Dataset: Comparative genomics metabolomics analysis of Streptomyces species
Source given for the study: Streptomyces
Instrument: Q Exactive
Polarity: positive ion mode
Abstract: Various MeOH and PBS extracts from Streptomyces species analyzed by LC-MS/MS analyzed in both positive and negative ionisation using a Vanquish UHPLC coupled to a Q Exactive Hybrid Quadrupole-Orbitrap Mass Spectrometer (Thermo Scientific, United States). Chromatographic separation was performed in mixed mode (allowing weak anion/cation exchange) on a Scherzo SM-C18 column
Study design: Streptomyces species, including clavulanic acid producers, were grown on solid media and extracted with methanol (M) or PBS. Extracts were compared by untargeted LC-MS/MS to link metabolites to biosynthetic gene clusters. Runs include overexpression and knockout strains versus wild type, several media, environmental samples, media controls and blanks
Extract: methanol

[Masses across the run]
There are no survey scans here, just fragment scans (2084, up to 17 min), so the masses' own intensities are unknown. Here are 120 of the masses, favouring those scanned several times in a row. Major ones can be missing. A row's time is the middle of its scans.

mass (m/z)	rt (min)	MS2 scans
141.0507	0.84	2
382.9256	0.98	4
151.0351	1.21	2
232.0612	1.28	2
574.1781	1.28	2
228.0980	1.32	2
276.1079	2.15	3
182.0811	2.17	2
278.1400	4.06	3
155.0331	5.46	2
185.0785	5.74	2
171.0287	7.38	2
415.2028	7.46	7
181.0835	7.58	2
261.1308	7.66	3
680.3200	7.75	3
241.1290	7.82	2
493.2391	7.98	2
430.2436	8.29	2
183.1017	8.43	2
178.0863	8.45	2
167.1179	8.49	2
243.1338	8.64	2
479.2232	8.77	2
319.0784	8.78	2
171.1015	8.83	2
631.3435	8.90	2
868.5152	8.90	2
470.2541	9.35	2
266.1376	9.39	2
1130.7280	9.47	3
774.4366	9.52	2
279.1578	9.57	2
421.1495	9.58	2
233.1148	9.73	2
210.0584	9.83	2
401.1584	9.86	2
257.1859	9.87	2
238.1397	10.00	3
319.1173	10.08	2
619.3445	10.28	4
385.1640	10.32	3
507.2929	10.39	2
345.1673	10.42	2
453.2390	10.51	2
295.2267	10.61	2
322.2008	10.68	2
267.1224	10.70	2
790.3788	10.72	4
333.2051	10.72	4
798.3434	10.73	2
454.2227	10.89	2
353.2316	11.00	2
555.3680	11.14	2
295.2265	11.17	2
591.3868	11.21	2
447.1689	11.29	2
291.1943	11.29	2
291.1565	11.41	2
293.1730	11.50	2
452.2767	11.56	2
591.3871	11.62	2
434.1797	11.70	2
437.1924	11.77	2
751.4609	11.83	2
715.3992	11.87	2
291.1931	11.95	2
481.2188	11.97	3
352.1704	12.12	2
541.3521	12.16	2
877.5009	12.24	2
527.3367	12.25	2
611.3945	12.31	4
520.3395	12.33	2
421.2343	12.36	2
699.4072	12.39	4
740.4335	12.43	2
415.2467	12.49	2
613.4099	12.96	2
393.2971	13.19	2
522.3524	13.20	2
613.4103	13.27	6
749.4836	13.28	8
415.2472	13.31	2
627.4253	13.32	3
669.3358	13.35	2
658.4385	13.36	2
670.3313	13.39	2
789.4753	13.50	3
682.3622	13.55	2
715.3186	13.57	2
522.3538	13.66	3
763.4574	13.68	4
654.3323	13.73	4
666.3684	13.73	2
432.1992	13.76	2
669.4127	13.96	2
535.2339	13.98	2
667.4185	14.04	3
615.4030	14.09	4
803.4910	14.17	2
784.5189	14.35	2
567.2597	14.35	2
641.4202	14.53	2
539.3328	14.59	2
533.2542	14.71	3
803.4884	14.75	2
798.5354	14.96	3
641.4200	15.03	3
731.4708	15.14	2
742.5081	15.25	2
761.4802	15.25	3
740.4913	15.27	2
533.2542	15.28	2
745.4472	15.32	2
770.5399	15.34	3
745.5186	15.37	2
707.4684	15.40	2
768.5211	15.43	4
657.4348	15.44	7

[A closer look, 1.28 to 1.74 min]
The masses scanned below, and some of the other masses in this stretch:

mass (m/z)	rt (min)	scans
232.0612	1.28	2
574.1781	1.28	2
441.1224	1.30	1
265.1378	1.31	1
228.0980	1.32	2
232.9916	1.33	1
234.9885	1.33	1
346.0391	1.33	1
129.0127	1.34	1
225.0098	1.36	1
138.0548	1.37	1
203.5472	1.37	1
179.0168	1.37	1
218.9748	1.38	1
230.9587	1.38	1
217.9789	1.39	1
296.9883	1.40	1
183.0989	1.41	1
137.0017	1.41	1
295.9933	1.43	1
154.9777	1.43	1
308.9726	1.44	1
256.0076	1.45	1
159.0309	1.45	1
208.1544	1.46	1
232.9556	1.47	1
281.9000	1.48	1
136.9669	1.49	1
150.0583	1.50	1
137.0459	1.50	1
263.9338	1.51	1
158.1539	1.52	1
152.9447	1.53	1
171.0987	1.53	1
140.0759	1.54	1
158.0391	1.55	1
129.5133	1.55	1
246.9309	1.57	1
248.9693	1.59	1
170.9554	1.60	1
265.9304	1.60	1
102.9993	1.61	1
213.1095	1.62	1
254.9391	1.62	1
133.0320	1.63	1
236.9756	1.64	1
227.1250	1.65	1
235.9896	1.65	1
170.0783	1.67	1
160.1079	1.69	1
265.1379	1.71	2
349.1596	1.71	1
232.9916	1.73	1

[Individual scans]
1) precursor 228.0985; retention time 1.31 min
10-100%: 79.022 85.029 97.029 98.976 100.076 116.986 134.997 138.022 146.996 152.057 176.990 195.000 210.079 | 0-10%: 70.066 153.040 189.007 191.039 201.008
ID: Small ions: 100.076 C5H10NO+, 97.029 C5H5O2+, 85.029 C4H5O2+, 70.066 C4H8N+.

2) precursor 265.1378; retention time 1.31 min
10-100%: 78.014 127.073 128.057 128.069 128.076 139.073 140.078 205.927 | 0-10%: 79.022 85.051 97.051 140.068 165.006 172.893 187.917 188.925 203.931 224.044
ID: [M+H]+ of C7H12N12; best candidate, uncertain: Nc1nc(N)nc(NCNc2nc(N)nc(N)n2)n1.
Structure candidates for C7H12N12 [M+H]+, most likely first:
- Nc1nc(N)nc(NCNc2nc(N)nc(N)n2)n1 0.64
- not listed 0.36

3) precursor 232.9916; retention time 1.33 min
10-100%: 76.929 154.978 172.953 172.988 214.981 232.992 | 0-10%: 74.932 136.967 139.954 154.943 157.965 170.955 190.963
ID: Likely inorganic or metal-containing ion.

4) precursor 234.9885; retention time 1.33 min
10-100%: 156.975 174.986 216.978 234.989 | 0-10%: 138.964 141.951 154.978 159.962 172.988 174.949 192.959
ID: Tentative formulas, best first: C5H8NaO7S+, score 0.14. Losses from the precursor: H2O to 216.978.

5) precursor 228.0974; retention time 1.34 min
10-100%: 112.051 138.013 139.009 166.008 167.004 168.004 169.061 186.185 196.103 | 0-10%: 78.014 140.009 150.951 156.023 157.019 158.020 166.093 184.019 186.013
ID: The ion is C9H14N3O4+. A better scan would help confirm this.

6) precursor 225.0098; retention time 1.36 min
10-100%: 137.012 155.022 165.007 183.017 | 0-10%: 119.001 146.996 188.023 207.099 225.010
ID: Best ion formula, uncertain: C7H10KN2O2S+.
Peaks:
- 137.012 = C4H6KN2O+ loss of C3H4OS
- 146.996 = C5H4KN2O+ loss of C2H6OS
- 155.022 = C4H8KN2O2+ loss of C3H2S
- 165.007 = C5H6KN2O2+ loss of C2H4S
- 225.010 = precursor

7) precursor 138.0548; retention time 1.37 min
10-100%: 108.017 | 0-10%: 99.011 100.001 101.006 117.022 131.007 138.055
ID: The ion is C7H8NO2+. Much of the strong signal is not assigned to this ion.

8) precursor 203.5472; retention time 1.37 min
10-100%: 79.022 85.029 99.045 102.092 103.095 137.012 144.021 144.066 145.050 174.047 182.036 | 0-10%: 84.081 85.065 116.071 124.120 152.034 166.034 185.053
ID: No annotation.

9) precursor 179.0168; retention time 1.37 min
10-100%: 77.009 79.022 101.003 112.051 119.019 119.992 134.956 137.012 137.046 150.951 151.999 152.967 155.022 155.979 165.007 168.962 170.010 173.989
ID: Likely inorganic or metal-containing ion. A better scan would help confirm this.

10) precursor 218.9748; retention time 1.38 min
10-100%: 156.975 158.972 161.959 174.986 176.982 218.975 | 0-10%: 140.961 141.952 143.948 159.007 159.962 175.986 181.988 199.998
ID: Likely inorganic or metal-containing ion.

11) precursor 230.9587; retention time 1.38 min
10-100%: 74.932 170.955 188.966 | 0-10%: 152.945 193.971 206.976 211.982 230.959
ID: Likely inorganic or metal-containing ion.

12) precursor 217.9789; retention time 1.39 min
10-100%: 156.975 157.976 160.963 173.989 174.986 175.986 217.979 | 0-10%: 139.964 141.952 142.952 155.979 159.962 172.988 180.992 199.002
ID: Likely inorganic or metal-containing ion.

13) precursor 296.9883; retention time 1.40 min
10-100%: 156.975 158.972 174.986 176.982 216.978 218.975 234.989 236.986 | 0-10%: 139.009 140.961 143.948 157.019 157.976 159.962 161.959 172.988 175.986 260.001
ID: Likely inorganic or metal-containing ion.

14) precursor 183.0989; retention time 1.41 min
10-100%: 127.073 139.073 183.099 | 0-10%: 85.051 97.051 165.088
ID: [M+H]+ of C6H10N6O, probably 3-[(4,6-diamino-1,3,5-triazin-2-yl)amino]propanal, Nc1nc(N)nc(NCCC=O)n1.
Structure candidates for C6H10N6O [M+H]+, most likely first:
- 3-[(4,6-diamino-1,3,5-triazin-2-yl)amino]propanal, Nc1nc(N)nc(NCCC=O)n1 0.77
- not listed 0.23

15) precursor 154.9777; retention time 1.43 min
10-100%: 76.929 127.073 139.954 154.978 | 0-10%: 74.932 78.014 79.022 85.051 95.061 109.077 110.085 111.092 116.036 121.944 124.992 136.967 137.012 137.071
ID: No confident match or formula.

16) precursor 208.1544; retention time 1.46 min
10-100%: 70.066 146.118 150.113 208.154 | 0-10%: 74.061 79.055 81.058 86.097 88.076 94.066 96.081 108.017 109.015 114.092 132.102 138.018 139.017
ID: The ion is C9H22NO4+.
Structure candidates for C9H22NO4 [M]+, most likely first:
- tris(2-hydroxyethyl)-(2-hydroxypropyl)azanium, CC(O)C[N+](CCO)(CCO)CCO 0.19
- not listed 0.81
Peaks:
- 70.066 = C4H8N+
- 74.061 = C3H8NO+
- 88.076 = C4H10NO+
- 96.081 = C6H10N+
- 114.092 = C6H12NO+
- 132.102 = C6H14NO2+ loss of C3H8O2
- 146.118 = C7H16NO2+ loss of C2H6O2
- 150.113 = C6H16NO3+ loss of C3H6O
- 208.154 = precursor

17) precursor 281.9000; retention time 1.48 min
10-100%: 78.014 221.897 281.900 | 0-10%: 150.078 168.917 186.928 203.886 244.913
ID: Likely inorganic or metal-containing ion.

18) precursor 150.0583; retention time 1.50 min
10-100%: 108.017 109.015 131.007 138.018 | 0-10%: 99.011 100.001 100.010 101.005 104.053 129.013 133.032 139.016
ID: Best ion formula, uncertain: C5H12NO2S+. A better scan would help confirm this. Much of the strong signal is not assigned to this ion.

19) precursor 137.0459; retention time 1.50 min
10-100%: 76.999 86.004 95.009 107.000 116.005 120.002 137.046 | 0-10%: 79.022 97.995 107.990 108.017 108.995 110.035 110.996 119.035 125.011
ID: Likely formula C5H4N4O ([M+H]+, ion C5H5N4O+). Much of the strong signal is not assigned to this ion.

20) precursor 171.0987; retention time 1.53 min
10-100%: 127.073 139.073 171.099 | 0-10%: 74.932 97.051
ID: Likely formula C5H10N6O ([M+H]+, ion C5H11N6O+).
Structure candidates for C5H10N6O [M+H]+, most likely first:
- 2-N-(methoxymethyl)-1,3,5-triazine-2,4,6-triamine, COCNc1nc(N)nc(N)n1 0.46
- not listed 0.54

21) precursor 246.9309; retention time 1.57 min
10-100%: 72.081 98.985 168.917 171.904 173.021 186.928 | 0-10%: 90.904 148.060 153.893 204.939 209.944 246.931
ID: Likely inorganic or metal-containing ion.

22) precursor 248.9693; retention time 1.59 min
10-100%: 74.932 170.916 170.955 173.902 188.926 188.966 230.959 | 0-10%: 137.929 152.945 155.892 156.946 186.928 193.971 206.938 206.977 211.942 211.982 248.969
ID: Likely inorganic or metal-containing ion.

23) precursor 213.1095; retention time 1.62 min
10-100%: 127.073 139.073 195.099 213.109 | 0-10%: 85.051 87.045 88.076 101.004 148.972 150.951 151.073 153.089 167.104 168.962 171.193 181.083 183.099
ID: Likely formula C7H12N6O2 ([M+H]+, ion C7H13N6O2+).
Peaks:
- 167.104 = C6H11N6+ loss of CH2O2
- 181.083 = C6H9N6O+ loss of CH4O
- 195.099 = C7H11N6O+ loss of H2O
- 213.109 = precursor

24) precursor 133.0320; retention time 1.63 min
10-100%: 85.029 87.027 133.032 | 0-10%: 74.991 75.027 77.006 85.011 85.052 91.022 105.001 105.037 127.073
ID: Likely formula C5H8O2S ([M+H]+, ion C5H9O2S+).
Structure candidates for C5H8O2S [M+H]+, most likely first:
- 3-methylsulfanyloxolan-2-one, CSC1CCOC1=O 0.49
- C=CCOC(=O)SC (in silico) 0.04
- not listed 0.47
Peaks:
- 85.011 = C4H5S+ loss of CH4O2
- 85.029 = C4H5O2+ loss of CH4S
- 87.027 = C4H7S+ loss of CH2O2
- 105.001 = C3H5O2S+ loss of C2H4
- 105.037 = C4H9OS+ loss of CO
- 133.032 = precursor

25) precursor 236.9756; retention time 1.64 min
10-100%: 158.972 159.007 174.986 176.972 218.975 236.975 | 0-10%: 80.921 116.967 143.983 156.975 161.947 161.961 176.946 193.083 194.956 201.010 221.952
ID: Likely inorganic or metal-containing ion.

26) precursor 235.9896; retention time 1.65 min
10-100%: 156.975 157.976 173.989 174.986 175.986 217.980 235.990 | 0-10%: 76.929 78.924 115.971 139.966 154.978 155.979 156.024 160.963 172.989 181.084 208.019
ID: Likely inorganic or metal-containing ion.

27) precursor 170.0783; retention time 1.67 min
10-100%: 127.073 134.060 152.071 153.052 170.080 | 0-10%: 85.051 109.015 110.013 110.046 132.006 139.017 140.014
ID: Likely formula C4H7N7O ([M+H]+, ion C4H8N7O+).
Structure candidates for C4H7N7O [M+H]+, most likely first:
- (4,6-diamino-1,3,5-triazin-2-yl)urea, NC(=O)Nc1nc(N)nc(N)n1 0.43
- not listed 0.57

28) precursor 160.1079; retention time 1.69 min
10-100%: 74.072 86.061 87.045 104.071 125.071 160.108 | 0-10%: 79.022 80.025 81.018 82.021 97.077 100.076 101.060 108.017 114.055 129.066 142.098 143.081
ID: Likely formula C6H13N3O2 ([M+H]+, ion C6H14N3O2+). Class: Carboxylic acids and derivatives.
Structure candidates for C6H13N3O2 [M+H]+, most likely first:
- 4-[(N'-methylcarbamimidoyl)amino]butanoic acid, CN=C(N)NCCCC(=O)O 0.48
- not listed 0.52
Peaks:
- 80.025 = C3H2N3+
- 86.061 = C4H8NO+ loss of C2H6N2O
- 87.045 = C4H7O2+ loss of C2H7N3
- 101.060 = C5H9O2+ loss of CH5N3
- 104.071 = C4H10NO2+ loss of C2H4N2
- 114.055 = C5H8NO2+ loss of CH6N2
- 125.071 = C6H9N2O+ loss of H2O + NH3
- 160.108 = precursor

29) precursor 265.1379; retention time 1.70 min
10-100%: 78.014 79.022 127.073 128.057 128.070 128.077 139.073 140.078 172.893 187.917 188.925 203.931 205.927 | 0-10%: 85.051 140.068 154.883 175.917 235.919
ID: [M+H]+ of C7H12N12; best candidate, uncertain: Nc1nc(N)nc(NCNc2nc(N)nc(N)n2)n1. Much of the strong signal is not assigned to this ion.

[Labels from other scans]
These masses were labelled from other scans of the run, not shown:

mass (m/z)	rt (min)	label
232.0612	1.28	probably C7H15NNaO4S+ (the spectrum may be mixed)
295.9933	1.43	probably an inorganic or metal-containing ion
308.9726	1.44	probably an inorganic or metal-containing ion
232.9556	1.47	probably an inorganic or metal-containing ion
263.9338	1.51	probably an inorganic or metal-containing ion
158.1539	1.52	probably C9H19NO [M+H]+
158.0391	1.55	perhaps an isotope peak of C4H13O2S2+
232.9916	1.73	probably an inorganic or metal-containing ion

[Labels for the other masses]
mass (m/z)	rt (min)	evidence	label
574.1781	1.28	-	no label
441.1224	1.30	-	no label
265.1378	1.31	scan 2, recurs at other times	tentatively Nc1nc(N)nc(NCNc2nc(N)nc(N)n2)n1, C7H12N12 [M+H]+, usually a lab contaminant (perhaps background, or a peak's tail)
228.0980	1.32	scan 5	probably C9H14N3O4+
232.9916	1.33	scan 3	probably an inorganic or metal-containing ion
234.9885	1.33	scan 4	no label
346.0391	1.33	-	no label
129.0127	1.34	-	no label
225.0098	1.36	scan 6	tentatively C7H10KN2O2S+
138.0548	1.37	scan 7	probably C7H8NO2+ (the spectrum may be mixed)
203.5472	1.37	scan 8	no label
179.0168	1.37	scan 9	probably an inorganic or metal-containing ion
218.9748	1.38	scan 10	probably an inorganic or metal-containing ion
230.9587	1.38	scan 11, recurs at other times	probably an inorganic or metal-containing ion (perhaps background, or a peak's tail)
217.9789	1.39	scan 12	probably an inorganic or metal-containing ion
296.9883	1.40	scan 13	probably an inorganic or metal-containing ion
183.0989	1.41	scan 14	likely 3-[(4,6-diamino-1,3,5-triazin-2-yl)amino]propanal, C6H10N6O [M+H]+
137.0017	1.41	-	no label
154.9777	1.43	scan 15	no label
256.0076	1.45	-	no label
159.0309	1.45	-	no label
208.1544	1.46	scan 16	C9H22NO4+
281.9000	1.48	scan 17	probably an inorganic or metal-containing ion
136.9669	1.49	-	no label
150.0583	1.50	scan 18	tentatively C5H12NO2S+ (the spectrum may be mixed)
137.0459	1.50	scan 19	probably C5H4N4O [M+H]+ (the spectrum may be mixed)
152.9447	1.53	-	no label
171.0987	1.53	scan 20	probably C5H10N6O [M+H]+
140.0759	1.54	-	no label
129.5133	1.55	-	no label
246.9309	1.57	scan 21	probably an inorganic or metal-containing ion
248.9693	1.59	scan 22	probably an inorganic or metal-containing ion
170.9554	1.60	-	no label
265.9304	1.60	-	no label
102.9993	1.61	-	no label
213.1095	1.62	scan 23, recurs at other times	probably C7H12N6O2 [M+H]+ (perhaps background, or a peak's tail)
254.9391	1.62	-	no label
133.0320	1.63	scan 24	probably C5H8O2S [M+H]+
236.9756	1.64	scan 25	probably an inorganic or metal-containing ion
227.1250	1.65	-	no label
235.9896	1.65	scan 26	probably an inorganic or metal-containing ion
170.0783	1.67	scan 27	probably C4H7N7O [M+H]+
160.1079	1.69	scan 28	probably C6H13N3O2 [M+H]+
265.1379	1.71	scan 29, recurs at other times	tentatively Nc1nc(N)nc(NCNc2nc(N)nc(N)n2)n1, C7H12N12 [M+H]+ (the spectrum may be mixed), usually a lab contaminant (perhaps background, or a peak's tail)
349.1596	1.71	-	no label